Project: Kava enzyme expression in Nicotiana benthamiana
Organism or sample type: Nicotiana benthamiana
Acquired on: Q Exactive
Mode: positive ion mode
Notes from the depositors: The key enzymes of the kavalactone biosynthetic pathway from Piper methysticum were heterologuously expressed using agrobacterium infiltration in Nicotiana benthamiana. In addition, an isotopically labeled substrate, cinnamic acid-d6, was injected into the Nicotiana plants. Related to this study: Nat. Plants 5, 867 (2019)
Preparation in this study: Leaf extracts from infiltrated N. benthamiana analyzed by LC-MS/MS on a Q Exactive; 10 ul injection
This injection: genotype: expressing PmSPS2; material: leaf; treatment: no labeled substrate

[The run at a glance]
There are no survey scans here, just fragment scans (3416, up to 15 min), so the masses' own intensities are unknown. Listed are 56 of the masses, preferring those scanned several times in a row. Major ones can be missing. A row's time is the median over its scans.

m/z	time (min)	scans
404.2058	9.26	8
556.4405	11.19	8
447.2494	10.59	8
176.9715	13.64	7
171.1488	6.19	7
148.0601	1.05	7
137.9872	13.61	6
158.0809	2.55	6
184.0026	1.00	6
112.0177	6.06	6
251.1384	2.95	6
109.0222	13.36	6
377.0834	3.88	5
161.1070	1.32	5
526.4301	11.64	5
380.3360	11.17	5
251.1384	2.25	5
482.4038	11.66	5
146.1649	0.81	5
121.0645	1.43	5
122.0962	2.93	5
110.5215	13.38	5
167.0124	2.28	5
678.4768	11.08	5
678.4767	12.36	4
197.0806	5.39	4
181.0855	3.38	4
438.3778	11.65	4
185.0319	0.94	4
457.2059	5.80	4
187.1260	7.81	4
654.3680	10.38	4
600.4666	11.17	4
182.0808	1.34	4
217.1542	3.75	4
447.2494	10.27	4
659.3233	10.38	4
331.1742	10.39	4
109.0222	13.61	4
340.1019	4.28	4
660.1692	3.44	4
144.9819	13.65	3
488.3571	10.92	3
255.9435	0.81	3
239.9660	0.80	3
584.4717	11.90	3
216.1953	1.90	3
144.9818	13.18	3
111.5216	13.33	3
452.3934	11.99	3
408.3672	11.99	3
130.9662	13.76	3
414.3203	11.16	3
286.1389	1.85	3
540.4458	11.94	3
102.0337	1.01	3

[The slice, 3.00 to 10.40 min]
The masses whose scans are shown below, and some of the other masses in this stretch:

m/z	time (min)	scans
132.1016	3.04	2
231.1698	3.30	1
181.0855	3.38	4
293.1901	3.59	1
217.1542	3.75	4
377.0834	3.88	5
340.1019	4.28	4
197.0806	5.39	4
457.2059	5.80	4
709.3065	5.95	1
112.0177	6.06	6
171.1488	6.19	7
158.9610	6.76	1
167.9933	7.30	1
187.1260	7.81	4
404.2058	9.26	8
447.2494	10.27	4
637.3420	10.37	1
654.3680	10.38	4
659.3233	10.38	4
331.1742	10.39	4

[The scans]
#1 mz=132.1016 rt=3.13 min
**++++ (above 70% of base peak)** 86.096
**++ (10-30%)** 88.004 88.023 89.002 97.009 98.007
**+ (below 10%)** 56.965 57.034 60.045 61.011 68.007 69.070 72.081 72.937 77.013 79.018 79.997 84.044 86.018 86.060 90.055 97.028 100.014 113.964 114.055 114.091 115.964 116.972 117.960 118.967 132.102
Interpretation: Ion C6H14NO2+, likely [M+H]+ of C6H13NO2; structure open. Some main peaks are unassigned, so the spectrum may be mixed.

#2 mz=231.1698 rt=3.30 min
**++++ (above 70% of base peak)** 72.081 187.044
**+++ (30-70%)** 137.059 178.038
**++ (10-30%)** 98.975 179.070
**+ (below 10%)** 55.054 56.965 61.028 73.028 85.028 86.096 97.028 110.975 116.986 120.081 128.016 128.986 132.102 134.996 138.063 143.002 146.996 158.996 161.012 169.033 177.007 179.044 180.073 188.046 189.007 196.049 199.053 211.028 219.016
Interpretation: Ion C11H23N2O3+, likely [M+H]+ of C11H22N2O3; structure open. Some main peaks are unassigned, so the spectrum may be mixed.

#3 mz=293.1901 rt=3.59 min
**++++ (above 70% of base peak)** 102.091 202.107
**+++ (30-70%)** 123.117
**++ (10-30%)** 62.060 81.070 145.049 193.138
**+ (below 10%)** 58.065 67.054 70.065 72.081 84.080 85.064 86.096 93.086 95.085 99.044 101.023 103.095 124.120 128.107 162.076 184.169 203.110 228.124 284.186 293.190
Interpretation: Small ions: 123.117 C9H15+, 102.091 C5H12NO+, 84.080 C5H10N+, 81.070 C6H9+, 62.060 C2H8NO+. Formula: undetermined. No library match.

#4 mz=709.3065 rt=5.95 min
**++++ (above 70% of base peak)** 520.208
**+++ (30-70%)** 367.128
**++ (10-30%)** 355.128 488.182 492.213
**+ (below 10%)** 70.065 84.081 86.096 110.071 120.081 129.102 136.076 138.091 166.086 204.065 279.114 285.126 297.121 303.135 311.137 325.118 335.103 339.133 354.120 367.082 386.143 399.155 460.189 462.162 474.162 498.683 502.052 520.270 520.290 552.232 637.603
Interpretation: Small ions: 166.086 C9H12NO2+, 86.096 C5H12N+. Candidate ion formulas, none certain: C36H45N4O11+, score 0.08. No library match.

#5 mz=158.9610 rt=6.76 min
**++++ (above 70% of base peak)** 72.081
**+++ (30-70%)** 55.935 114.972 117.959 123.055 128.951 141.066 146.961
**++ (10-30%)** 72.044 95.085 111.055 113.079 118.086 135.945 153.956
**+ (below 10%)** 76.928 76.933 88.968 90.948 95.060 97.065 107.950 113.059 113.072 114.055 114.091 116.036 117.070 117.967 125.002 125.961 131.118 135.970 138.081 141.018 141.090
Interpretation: Losses from the precursor: CH2O to 128.951, CO2 to 114.972. Formula: undetermined. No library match.

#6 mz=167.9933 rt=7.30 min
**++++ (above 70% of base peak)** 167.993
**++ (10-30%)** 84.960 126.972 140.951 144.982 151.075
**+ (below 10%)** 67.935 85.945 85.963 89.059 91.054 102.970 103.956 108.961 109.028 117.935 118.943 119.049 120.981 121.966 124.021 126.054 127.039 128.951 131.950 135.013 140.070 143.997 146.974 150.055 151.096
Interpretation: Reads as inorganic or metal-containing ion. Estimated probability 0.80.

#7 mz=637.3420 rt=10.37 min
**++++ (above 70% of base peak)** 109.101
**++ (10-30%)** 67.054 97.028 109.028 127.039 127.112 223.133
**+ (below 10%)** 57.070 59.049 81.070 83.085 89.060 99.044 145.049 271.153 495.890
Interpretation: [M+H]+ of C30H52O14; a weak lead is CCC(C)CCCC(=O)OC1C(OC2(CO)OC(COC(C)=O)C(O)C2O)OC(CO)C(O)C1OC(=O)CCCC(C)CC or something close to it. Estimated probability 0.52. Class: Saccharolipids.
Annotated peaks:
m/z 57.070 C4H9+
m/z 67.054 C5H7+
m/z 97.028 C5H5O2+
m/z 109.028 C6H5O2+
m/z 109.101 C8H13+
m/z 127.039 C6H7O3+
m/z 127.112 C8H15O+
m/z 223.133 C13H19O3+

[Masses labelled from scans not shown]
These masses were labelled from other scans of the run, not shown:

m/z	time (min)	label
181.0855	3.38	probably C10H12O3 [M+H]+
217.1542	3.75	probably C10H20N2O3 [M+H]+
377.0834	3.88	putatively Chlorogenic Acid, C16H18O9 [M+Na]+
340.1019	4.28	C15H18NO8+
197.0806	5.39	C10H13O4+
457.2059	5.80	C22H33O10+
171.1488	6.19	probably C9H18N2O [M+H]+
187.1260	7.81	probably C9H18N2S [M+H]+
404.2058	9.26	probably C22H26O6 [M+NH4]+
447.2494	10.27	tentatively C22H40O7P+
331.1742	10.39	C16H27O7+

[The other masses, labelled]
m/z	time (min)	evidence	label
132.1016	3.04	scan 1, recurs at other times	probably C6H13NO2 [M+H]+ (the spectrum may be mixed) (perhaps background, or a peak's tail)
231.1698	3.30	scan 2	probably C11H22N2O3 [M+H]+ (the spectrum may be mixed)
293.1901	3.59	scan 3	unknown
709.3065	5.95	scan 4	unknown
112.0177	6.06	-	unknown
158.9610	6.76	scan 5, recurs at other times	unknown (perhaps background, or a peak's tail)
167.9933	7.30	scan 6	probably an inorganic or metal-containing ion
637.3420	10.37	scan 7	tentatively CCC(C)CCCC(=O)OC1C(OC2(CO)OC(COC(C)=O)C(O)C2O)OC(CO)C(O)C1OC(=O)CCCC(C)CC or an isomer, C30H52O14 [M+H]+
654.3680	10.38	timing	probably [M+NH4]+ of the molecule that gives 637.3420 (C30H52O14)
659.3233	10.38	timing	probably [M+Na]+ of the molecule that gives 637.3420 (C30H52O14)

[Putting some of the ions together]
- At 10.37 min, 3 masses probably come from one molecule, tentatively CCC(C)CCCC(=O)OC1C(OC2(CO)OC(COC(C)=O)C(O)C2O)OC(CO)C(O)C1OC(=O)CCCC(C)CC or an isomer (C30H52O14): 637.3420 [M+H]+, 659.3233 [M+Na]+ and 654.3680 [M+NH4]+.